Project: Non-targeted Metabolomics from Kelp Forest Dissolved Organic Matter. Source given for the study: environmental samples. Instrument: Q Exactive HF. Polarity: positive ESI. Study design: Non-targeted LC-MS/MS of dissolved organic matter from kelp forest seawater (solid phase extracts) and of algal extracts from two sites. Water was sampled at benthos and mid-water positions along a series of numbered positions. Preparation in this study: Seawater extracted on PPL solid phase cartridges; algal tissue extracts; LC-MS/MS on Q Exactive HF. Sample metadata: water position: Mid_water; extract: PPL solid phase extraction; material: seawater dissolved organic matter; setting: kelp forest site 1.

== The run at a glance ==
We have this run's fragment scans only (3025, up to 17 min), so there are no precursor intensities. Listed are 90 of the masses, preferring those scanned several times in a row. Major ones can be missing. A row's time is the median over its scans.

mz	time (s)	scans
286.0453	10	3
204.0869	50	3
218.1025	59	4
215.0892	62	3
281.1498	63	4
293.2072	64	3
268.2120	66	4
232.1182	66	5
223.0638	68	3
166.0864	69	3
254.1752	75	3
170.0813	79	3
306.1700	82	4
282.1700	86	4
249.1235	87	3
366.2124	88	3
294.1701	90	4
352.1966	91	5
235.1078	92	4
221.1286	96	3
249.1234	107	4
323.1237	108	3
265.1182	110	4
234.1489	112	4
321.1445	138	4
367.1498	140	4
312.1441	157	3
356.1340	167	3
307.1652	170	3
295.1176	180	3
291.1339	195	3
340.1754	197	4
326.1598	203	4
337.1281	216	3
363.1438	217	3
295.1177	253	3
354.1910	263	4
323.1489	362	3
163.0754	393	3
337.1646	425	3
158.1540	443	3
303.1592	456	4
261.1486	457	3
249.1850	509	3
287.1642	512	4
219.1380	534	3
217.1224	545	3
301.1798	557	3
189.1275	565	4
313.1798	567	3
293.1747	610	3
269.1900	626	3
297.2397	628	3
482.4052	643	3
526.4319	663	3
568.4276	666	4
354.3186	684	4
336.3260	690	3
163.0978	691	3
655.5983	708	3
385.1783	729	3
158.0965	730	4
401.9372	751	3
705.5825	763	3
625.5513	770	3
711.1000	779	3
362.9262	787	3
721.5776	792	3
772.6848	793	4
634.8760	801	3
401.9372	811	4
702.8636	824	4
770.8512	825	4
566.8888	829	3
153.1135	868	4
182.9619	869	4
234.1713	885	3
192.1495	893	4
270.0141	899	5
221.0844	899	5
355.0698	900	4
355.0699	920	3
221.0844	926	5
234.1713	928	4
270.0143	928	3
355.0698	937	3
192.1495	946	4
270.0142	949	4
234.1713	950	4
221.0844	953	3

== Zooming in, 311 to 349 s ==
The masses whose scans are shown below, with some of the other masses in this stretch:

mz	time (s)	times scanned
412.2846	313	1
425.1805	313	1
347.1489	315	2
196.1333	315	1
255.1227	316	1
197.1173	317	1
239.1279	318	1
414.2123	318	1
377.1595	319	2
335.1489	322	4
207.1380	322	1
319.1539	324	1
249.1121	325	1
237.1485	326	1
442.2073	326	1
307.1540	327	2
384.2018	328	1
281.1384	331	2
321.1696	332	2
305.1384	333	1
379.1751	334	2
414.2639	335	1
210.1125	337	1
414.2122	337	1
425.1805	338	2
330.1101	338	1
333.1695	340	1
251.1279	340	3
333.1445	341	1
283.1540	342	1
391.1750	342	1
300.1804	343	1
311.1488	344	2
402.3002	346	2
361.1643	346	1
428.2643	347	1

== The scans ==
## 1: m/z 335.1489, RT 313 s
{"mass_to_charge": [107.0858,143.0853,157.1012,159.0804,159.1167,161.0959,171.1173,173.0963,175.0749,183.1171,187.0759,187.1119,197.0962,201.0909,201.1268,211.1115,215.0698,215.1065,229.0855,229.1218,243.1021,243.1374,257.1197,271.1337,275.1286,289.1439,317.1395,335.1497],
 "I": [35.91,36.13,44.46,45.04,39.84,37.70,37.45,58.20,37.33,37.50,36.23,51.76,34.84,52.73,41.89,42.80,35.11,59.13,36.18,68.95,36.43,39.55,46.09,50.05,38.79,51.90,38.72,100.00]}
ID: Composition C18H23O6+; not identified further.
Annotated peaks: 335.1497 precursor; 317.1395 C18H21O5+ loss of H2O; 289.1439 C17H21O4+ loss of CH2O2; 275.1286 C16H19O4+ loss of C2H4O2; 271.1337 C17H19O3+ loss of CH2O2 + H2O; 243.1021 C15H15O3+ loss of C3H8O3; 215.1065 C14H15O2+; 211.1115 C15H15O+; 201.0909 C13H13O2+; 197.0962 C14H13O+; 187.1119 C13H15O+; 187.0759 C12H11O2+; 183.1171 C14H15+; 175.0749 C11H11O2+; 173.0963 C12H13O+; 171.1173 C13H15+; 161.0959 C11H13O+; 159.1167 C12H15+; 159.0804 C11H11O+; 157.1012 C12H13+; 143.0853 C11H11+; 107.0858 C8H11+

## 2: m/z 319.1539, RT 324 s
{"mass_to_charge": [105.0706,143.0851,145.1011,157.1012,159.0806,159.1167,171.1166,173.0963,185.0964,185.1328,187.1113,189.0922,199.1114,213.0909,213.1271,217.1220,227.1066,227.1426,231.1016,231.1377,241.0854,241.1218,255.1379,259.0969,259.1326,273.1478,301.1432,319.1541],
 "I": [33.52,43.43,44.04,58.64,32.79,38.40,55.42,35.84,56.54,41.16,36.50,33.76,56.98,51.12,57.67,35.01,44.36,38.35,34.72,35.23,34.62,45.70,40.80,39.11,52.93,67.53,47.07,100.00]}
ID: Composition C18H23O5+; not identified further.
Annotated peaks: 319.1541 precursor; 301.1432 C18H21O4+ loss of H2O; 259.1326 C16H19O3+ loss of C2H4O2; 259.0969 C15H15O4+ loss of C3H8O; 255.1379 C17H19O2+ loss of CH2O2 + H2O; 231.1377 C15H19O2+ loss of C3H4O3; 231.1016 C14H15O3+ loss of C4H8O2; 227.1066 C15H15O2+ loss of C3H8O3; 217.1220 C14H17O2+; 213.1271 C15H17O+; 213.0909 C14H13O2+; 199.1114 C14H15O+; 189.0922 C12H13O2+; 187.1113 C13H15O+; 185.1328 C14H17+; 185.0964 C13H13O+; 173.0963 C12H13O+; 171.1166 C13H15+; 159.1167 C12H15+; 159.0806 C11H11O+; 157.1012 C12H13+; 145.1011 C11H13+; 143.0851 C11H11+; 105.0706 C8H9+

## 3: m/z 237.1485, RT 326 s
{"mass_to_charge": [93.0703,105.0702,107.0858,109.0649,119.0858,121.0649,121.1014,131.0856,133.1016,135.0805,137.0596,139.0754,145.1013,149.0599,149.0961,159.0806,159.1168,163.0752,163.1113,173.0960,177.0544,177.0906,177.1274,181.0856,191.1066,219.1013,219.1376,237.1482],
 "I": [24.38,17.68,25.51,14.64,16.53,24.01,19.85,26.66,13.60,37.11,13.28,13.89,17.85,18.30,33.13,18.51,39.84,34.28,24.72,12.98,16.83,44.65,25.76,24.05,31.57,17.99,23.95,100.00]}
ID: Likely formula C14H20O3 ([M+H]+, ion C14H21O3+).
Annotated peaks: 237.1482 precursor; 219.1376 C14H19O2+ loss of H2O; 191.1066 C12H15O2+ loss of C2H6O; 181.0856 C10H13O3+ loss of C4H8; 177.1274 C12H17O+ loss of C2H4O2; 177.0906 C11H13O2+ loss of C3H8O; 173.0960 C12H13O+; 163.1113 C11H15O+ loss of C3H6O2; 163.0752 C10H11O2+ loss of C4H10O; 159.1168 C12H15+ loss of C2H6O3; 159.0806 C11H11O+; 149.0961 C10H13O+ loss of C4H8O2; 149.0599 C9H9O2+ loss of C5H12O; 145.1013 C11H13+ loss of C3H8O3; 139.0754 C8H11O2+ loss of C6H10O; 137.0596 C8H9O2+; 135.0805 C9H11O+; 133.1016 C10H13+; 131.0856 C10H11+; 121.1014 C9H13+; 121.0649 C8H9O+; 119.0858 C9H11+; 109.0649 C7H9O+; 107.0858 C8H11+; 105.0702 C8H9+; 93.0703 C7H9+

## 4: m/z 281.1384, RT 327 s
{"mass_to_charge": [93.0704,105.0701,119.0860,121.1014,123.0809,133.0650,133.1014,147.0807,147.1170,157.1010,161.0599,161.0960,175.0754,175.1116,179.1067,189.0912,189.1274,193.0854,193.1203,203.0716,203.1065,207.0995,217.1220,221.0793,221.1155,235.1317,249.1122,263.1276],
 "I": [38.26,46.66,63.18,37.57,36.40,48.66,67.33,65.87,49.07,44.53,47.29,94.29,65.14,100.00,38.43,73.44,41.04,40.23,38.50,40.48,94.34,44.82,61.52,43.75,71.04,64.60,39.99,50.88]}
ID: Likely formula C15H20O5 ([M+H]+, ion C15H21O5+).
Annotated peaks: 263.1276 C15H19O4+ loss of H2O; 249.1122 C14H17O4+ loss of CH4O; 217.1220 C14H17O2+ loss of CH2O2 + H2O; 203.1065 C13H15O2+ loss of C2H6O3; 203.0716 C12H11O3+; 189.1274 C13H17O+ loss of C2H4O4; 189.0912 C12H13O2+ loss of C3H8O3; 179.1067 C11H15O2+; 175.1116 C12H15O+; 175.0754 C11H11O2+; 161.0960 C11H13O+; 161.0599 C10H9O2+; 157.1010 C12H13+; 147.1170 C11H15+; 147.0807 C10H11O+; 133.1014 C10H13+; 133.0650 C9H9O+; 123.0809 C8H11O+; 121.1014 C9H13+; 119.0860 C9H11+; 105.0701 C8H9+; 93.0704 C7H9+

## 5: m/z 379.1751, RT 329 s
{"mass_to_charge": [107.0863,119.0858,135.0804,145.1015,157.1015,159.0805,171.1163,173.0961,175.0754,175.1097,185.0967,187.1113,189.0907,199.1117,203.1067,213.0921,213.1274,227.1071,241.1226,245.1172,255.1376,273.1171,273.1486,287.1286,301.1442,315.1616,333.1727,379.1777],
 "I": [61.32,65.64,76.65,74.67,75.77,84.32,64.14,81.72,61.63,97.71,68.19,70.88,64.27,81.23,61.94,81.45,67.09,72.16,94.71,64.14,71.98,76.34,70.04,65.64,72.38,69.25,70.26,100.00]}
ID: Likely formula C20H26O7 ([M+H]+, ion C20H27O7+).
Structure candidates for C20H26O7 [M+H]+, most likely first: 0.12 COC1C2OC(=O)C(C2C(C)C)C2C3OC3C3(CC(C(C)=O)C(=O)O3)C12C (in silico); 0.04 CCC1CC2(OC1=O)C1OC1C13OC(C)(C)C4C(OC(=O)C41)C(OC)C23C (in silico); 0.03 C=C(C)C1(O)OC2CC3(C)OC(=CC3=O)C(C)C(OC)C3OC(=O)C1(C)C23; 0.81 other
Annotated peaks: 379.1777 precursor; 301.1442 C18H21O4+ loss of C2H6O3; 287.1286 C17H19O4+ loss of C3H8O3; 273.1486 C17H21O3+; 245.1172 C15H17O3+; 241.1226 C16H17O2+; 227.1071 C15H15O2+; 213.1274 C15H17O+; 213.0921 C14H13O2+; 203.1067 C13H15O2+; 199.1117 C14H15O+; 189.0907 C12H13O2+; 187.1113 C13H15O+; 185.0967 C13H13O+; 175.0754 C11H11O2+; 173.0961 C12H13O+; 171.1163 C13H15+; 159.0805 C11H11O+; 157.1015 C12H13+; 145.1015 C11H13+; 135.0804 C9H11O+; 119.0858 C9H11+; 107.0863 C8H11+

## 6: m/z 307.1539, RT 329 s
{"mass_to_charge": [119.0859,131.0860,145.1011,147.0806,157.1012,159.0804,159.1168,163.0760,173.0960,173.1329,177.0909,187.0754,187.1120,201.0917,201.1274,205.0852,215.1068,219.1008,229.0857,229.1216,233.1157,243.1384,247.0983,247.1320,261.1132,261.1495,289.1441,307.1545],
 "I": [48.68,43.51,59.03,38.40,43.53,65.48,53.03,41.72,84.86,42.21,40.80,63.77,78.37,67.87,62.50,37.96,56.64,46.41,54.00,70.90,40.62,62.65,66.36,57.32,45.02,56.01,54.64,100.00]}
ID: Likely formula C17H22O5 ([M+H]+, ion C17H23O5+).
Annotated peaks: 307.1545 precursor; 289.1441 C17H21O4+ loss of H2O; 261.1495 C16H21O3+ loss of CH2O2; 261.1132 C15H17O4+ loss of C2H6O; 243.1384 C16H19O2+ loss of CH2O2 + H2O; 229.0857 C14H13O3+; 215.1068 C14H15O2+ loss of C3H8O3; 201.1274 C14H17O+; 201.0917 C13H13O2+; 187.1120 C13H15O+; 187.0754 C12H11O2+; 177.0909 C11H13O2+; 173.1329 C13H17+; 173.0960 C12H13O+; 163.0760 C10H11O2+; 159.1168 C12H15+; 159.0804 C11H11O+; 157.1012 C12H13+; 147.0806 C10H11O+; 145.1011 C11H13+; 131.0860 C10H11+; 119.0859 C9H11+

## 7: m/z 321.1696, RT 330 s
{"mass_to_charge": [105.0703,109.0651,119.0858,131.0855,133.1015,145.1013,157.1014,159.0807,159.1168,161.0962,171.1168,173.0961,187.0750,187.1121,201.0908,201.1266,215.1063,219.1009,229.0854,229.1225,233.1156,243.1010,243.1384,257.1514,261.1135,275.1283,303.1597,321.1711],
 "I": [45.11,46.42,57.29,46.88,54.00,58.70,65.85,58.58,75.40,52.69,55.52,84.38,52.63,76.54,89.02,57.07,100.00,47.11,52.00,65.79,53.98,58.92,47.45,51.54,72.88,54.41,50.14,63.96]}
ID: Likely formula C18H24O5 ([M+H]+, ion C18H25O5+).
Annotated peaks: 321.1711 precursor; 303.1597 C18H23O4+ loss of H2O; 275.1283 C16H19O4+ loss of C2H6O; 261.1135 C15H17O4+ loss of C3H8O; 243.1384 C16H19O2+ loss of C2H6O3; 229.1225 C15H17O2+ loss of C3H8O3; 215.1063 C14H15O2+; 201.0908 C13H13O2+; 187.1121 C13H15O+; 187.0750 C12H11O2+; 173.0961 C12H13O+; 171.1168 C13H15+; 161.0962 C11H13O+; 159.1168 C12H15+; 159.0807 C11H11O+; 157.1014 C12H13+; 145.1013 C11H13+; 133.1015 C10H13+; 131.0855 C10H11+; 119.0858 C9H11+; 109.0651 C7H9O+; 105.0703 C8H9+

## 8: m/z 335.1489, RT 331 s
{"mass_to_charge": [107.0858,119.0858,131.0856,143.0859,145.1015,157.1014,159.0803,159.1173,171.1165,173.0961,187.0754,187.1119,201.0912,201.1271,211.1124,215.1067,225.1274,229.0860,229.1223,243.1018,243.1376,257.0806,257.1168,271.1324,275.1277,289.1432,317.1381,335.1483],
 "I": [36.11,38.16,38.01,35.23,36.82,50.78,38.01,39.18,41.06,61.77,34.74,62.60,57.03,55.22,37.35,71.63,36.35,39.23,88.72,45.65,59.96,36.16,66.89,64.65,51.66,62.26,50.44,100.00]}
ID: Likely formula C18H22O6 ([M+H]+, ion C18H23O6+).
Annotated peaks: 335.1483 precursor; 317.1381 C18H21O5+ loss of H2O; 289.1432 C17H21O4+ loss of CH2O2; 275.1277 C16H19O4+ loss of C2H4O2; 257.0806 C15H13O4+; 243.1018 C15H15O3+ loss of C3H8O3; 229.1223 C15H17O2+; 229.0860 C14H13O3+; 225.1274 C16H17O+; 215.1067 C14H15O2+; 211.1124 C15H15O+; 201.1271 C14H17O+; 201.0912 C13H13O2+; 187.1119 C13H15O+; 187.0754 C12H11O2+; 173.0961 C12H13O+; 171.1165 C13H15+; 159.1173 C12H15+; 159.0803 C11H11O+; 157.1014 C12H13+; 145.1015 C11H13+; 143.0859 C11H11+; 131.0856 C10H11+; 119.0858 C9H11+; 107.0858 C8H11+

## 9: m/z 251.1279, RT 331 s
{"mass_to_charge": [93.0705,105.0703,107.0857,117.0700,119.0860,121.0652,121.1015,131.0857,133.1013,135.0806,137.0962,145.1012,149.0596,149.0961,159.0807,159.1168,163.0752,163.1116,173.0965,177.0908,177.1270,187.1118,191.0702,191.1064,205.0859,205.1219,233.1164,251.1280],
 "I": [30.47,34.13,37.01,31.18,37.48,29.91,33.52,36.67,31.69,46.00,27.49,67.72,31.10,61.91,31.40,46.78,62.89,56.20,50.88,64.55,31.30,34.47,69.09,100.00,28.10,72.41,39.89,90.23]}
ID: Likely formula C14H18O4 ([M+H]+, ion C14H19O4+).
Annotated peaks: 251.1280 precursor; 205.1219 C13H17O2+ loss of CH2O2; 205.0859 C12H13O3+ loss of C2H6O; 191.1064 C12H15O2+ loss of C2H4O2; 191.0702 C11H11O3+ loss of C3H8O; 187.1118 C13H15O+ loss of CH2O2 + H2O; 177.1270 C12H17O+ loss of C2H2O3; 177.0908 C11H13O2+ loss of C3H6O2; 173.0965 C12H13O+ loss of C2H6O3; 163.1116 C11H15O+ loss of C3H4O3; 163.0752 C10H11O2+ loss of C4H8O2; 159.1168 C12H15+ loss of C2H4O4; 159.0807 C11H11O+ loss of C3H8O3; 149.0961 C10H13O+; 149.0596 C9H9O2+; 145.1012 C11H13+; 137.0962 C9H13O+; 135.0806 C9H11O+; 133.1013 C10H13+; 131.0857 C10H11+; 121.1015 C9H13+; 121.0652 C8H9O+; 119.0860 C9H11+; 117.0700 C9H9+; 107.0857 C8H11+; 105.0703 C8H9+; 93.0705 C7H9+

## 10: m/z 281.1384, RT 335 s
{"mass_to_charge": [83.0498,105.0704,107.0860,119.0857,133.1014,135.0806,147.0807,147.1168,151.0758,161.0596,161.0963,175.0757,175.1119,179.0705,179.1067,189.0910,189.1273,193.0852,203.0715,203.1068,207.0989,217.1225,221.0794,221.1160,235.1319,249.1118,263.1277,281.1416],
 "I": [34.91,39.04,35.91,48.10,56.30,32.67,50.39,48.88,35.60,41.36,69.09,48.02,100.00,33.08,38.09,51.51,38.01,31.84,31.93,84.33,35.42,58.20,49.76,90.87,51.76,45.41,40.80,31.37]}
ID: Likely formula C15H20O5 ([M+H]+, ion C15H21O5+).
Annotated peaks: 281.1416 precursor; 263.1277 C15H19O4+ loss of H2O; 217.1225 C14H17O2+ loss of CH2O2 + H2O; 203.1068 C13H15O2+ loss of C2H6O3; 203.0715 C12H11O3+; 189.1273 C13H17O+ loss of C2H4O4; 189.0910 C12H13O2+ loss of C3H8O3; 179.1067 C11H15O2+; 179.0705 C10H11O3+; 175.1119 C12H15O+; 175.0757 C11H11O2+; 161.0963 C11H13O+; 161.0596 C10H9O2+; 151.0758 C9H11O2+; 147.1168 C11H15+; 147.0807 C10H11O+; 135.0806 C9H11O+; 133.1014 C10H13+; 119.0857 C9H11+; 107.0860 C8H11+; 105.0704 C8H9+; 83.0498 C5H7O+

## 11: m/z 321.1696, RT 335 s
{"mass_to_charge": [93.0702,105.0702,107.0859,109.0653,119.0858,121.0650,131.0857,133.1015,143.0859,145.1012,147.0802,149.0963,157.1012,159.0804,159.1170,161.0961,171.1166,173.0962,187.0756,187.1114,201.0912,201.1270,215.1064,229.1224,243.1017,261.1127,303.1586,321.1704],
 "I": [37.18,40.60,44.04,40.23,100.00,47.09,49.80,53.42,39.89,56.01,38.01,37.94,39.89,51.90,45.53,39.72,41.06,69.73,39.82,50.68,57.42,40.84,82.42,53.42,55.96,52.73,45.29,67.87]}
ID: Likely formula C18H24O5 ([M+H]+, ion C18H25O5+).
Annotated peaks: 321.1704 precursor; 261.1127 C15H17O4+ loss of C3H8O; 243.1017 C15H15O3+; 229.1224 C15H17O2+ loss of C3H8O3; 215.1064 C14H15O2+; 201.1270 C14H17O+; 201.0912 C13H13O2+; 187.1114 C13H15O+; 187.0756 C12H11O2+; 173.0962 C12H13O+; 171.1166 C13H15+; 161.0961 C11H13O+; 159.1170 C12H15+; 159.0804 C11H11O+; 157.1012 C12H13+; 149.0963 C10H13O+; 147.0802 C10H11O+; 145.1012 C11H13+; 143.0859 C11H11+; 133.1015 C10H13+; 131.0857 C10H11+; 121.0650 C8H9O+; 119.0858 C9H11+; 109.0653 C7H9O+; 107.0859 C8H11+; 105.0702 C8H9+; 93.0702 C7H9+

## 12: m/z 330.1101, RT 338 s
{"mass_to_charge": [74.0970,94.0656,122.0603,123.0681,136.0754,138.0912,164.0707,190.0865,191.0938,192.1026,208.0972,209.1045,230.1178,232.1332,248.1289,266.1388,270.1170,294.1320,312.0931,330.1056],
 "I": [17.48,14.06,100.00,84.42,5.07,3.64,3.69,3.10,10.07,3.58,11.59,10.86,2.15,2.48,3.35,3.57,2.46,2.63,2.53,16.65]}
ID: Formula candidates: C14H21NO6P+, score 0.74. If C14H21NO6P+: peaks explained: 208.0972 C11H14NO3+, 136.0754 C8H10NO+, 122.0603 C7H8NO+, 94.0656 C6H8N+, 74.0970 C4H12N+.

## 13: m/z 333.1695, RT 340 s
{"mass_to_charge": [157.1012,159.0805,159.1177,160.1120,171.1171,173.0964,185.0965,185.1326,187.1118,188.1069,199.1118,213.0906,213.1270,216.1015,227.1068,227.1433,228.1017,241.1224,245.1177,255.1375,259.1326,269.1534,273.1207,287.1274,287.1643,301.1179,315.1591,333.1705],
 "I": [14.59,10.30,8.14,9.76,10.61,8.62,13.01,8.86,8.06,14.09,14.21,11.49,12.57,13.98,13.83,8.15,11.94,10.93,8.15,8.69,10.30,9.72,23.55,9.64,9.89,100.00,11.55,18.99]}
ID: Composition C19H25O5+; not identified further.

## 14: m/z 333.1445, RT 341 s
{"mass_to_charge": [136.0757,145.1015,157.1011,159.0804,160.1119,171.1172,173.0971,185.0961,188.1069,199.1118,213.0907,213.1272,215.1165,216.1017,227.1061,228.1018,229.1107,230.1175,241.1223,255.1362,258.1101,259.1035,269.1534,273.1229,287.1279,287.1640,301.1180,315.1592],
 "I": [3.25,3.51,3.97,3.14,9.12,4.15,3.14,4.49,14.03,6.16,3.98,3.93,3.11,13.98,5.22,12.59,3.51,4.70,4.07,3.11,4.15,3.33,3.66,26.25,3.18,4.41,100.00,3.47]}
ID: Likely formula C17H20N2O5 ([M+H]+, ion C17H21N2O5+).

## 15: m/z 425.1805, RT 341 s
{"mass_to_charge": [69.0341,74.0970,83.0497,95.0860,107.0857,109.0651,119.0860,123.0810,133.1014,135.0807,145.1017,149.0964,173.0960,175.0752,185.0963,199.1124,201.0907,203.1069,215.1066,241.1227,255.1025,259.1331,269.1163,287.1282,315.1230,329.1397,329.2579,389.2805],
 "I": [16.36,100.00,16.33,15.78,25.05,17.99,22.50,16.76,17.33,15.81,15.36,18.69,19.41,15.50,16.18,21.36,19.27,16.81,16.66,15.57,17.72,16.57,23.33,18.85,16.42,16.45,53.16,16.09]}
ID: Ion formula probably C21H29O9+.
Annotated peaks: 329.1397 C19H21O5+; 315.1230 C18H19O5+; 287.1282 C17H19O4+; 259.1331 C16H19O3+; 241.1227 C16H17O2+; 215.1066 C14H15O2+; 203.1069 C13H15O2+; 201.0907 C13H13O2+; 199.1124 C14H15O+; 185.0963 C13H13O+; 175.0752 C11H11O2+; 173.0960 C12H13O+; 149.0964 C10H13O+; 145.1017 C11H13+; 135.0807 C9H11O+; 133.1014 C10H13+; 123.0810 C8H11O+; 119.0860 C9H11+; 109.0651 C7H9O+; 107.0857 C8H11+; 95.0860 C7H11+; 83.0497 C5H7O+; 69.0341 C4H5O+

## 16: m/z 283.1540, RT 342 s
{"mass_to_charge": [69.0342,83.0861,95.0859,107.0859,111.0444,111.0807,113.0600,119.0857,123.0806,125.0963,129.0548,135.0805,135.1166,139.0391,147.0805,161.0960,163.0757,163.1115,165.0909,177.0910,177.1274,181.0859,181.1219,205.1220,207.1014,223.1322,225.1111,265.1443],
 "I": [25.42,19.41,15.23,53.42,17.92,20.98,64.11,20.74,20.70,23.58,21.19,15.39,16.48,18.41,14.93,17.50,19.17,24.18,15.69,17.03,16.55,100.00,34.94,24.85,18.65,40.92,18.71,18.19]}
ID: Likely formula C15H22O5 ([M+H]+, ion C15H23O5+).
Annotated peaks: 265.1443 C15H21O4+ loss of H2O; 207.1014 C12H15O3+ loss of C3H8O2; 205.1220 C13H17O2+ loss of C2H6O3; 181.1219 C11H17O2+; 181.0859 C10H13O3+; 177.1274 C12H17O+; 177.0910 C11H13O2+; 165.0909 C10H13O2+; 163.1115 C11H15O+; 163.0757 C10H11O2+; 161.0960 C11H13O+; 147.0805 C10H11O+; 139.0391 C7H7O3+; 135.1166 C10H15+; 135.0805 C9H11O+; 129.0548 C6H9O3+; 125.0963 C8H13O+; 123.0806 C8H11O+; 119.0857 C9H11+; 113.0600 C6H9O2+; 111.0807 C7H11O+; 111.0444 C6H7O2+; 107.0859 C8H11+; 95.0859 C7H11+; 83.0861 C6H11+; 69.0342 C4H5O+

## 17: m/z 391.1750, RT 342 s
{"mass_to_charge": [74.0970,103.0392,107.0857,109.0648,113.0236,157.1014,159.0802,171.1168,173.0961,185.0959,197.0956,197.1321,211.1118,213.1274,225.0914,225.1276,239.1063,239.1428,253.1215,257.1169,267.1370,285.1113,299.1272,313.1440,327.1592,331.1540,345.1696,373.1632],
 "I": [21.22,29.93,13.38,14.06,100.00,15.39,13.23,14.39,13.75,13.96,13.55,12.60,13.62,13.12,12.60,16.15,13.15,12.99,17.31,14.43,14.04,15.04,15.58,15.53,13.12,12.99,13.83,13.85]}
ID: Likely formula C21H26O7 ([M+H]+, ion C21H27O7+).
Annotated peaks: 345.1696 C20H25O5+ loss of CH2O2; 331.1540 C19H23O5+ loss of C2H4O2; 327.1592 C20H23O4+ loss of CH2O2 + H2O; 313.1440 C19H21O4+ loss of C2H6O3; 257.1169 C16H17O3+; 239.1428 C17H19O+; 239.1063 C16H15O2+; 225.1276 C16H17O+; 225.0914 C15H13O2+; 213.1274 C15H17O+; 211.1118 C15H15O+; 197.1321 C15H17+; 197.0956 C14H13O+; 185.0959 C13H13O+; 173.0961 C12H13O+; 171.1168 C13H15+; 159.0802 C11H11O+; 157.1014 C12H13+; 113.0236 C5H5O3+; 109.0648 C7H9O+; 107.0857 C8H11+; 103.0392 C4H7O3+

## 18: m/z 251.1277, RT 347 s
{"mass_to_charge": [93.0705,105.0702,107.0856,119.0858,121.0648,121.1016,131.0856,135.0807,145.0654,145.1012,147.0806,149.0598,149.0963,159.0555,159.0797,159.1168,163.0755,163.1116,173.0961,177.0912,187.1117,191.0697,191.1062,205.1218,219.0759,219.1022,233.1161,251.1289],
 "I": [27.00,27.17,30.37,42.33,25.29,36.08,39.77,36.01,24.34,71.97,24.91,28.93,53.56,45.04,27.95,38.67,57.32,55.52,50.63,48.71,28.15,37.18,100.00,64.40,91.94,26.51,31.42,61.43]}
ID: Likely formula C14H18O4 ([M+H]+, ion C14H19O4+).
Annotated peaks: 251.1289 precursor; 219.1022 C13H15O3+ loss of CH4O; 191.1062 C12H15O2+ loss of C2H4O2; 187.1117 C13H15O+ loss of CH2O2 + H2O; 177.0912 C11H13O2+ loss of C3H6O2; 173.0961 C12H13O+ loss of C2H6O3; 163.1116 C11H15O+ loss of C3H4O3; 163.0755 C10H11O2+ loss of C4H8O2; 159.1168 C12H15+ loss of C2H4O4; 149.0963 C10H13O+; 149.0598 C9H9O2+; 147.0806 C10H11O+; 145.1012 C11H13+; 145.0654 C10H9O+; 135.0807 C9H11O+; 131.0856 C10H11+; 121.1016 C9H13+; 121.0648 C8H9O+; 119.0858 C9H11+; 107.0856 C8H11+; 105.0702 C8H9+; 93.0705 C7H9+

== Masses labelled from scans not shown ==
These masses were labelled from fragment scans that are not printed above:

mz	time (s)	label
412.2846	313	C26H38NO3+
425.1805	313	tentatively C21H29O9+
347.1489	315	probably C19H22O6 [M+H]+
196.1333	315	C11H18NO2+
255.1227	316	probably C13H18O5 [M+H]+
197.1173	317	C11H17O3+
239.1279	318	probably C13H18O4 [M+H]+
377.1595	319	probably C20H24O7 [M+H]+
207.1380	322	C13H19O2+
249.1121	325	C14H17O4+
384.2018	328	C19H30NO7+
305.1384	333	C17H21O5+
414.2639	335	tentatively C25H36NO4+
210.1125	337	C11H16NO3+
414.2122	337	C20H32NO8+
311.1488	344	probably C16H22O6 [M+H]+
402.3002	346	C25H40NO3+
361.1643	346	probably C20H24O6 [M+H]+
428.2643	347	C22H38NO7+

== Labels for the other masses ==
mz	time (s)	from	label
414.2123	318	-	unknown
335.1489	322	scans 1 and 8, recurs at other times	probably C18H22O6 [M+H]+ (perhaps background, or a peak's tail)
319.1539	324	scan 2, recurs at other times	C18H23O5+ (perhaps background, or a peak's tail)
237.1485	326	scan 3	probably C14H20O3 [M+H]+
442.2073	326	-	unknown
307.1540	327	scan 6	probably C17H22O5 [M+H]+
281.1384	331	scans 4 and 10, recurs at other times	probably C15H20O5 [M+H]+ (perhaps background, or a peak's tail)
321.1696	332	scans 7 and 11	probably C18H24O5 [M+H]+
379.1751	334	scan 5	probably C20H26O7 [M+H]+
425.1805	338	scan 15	tentatively C21H29O9+
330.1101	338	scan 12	unknown
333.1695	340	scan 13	probably C19H25O5+
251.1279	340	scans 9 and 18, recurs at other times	probably C14H18O4 [M+H]+ (perhaps background, or a peak's tail)
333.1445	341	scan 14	probably C17H20N2O5 [M+H]+
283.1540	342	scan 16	probably C15H22O5 [M+H]+
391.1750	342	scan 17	probably C21H26O7 [M+H]+
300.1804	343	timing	probably [M+NH4]+ of the molecule that gives 283.1540 (C15H22O5)

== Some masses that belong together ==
- At 342 s, 2 masses probably come from one molecule, C15H22O5: 283.1540 [M+H]+ and 300.1804 [M+NH4]+.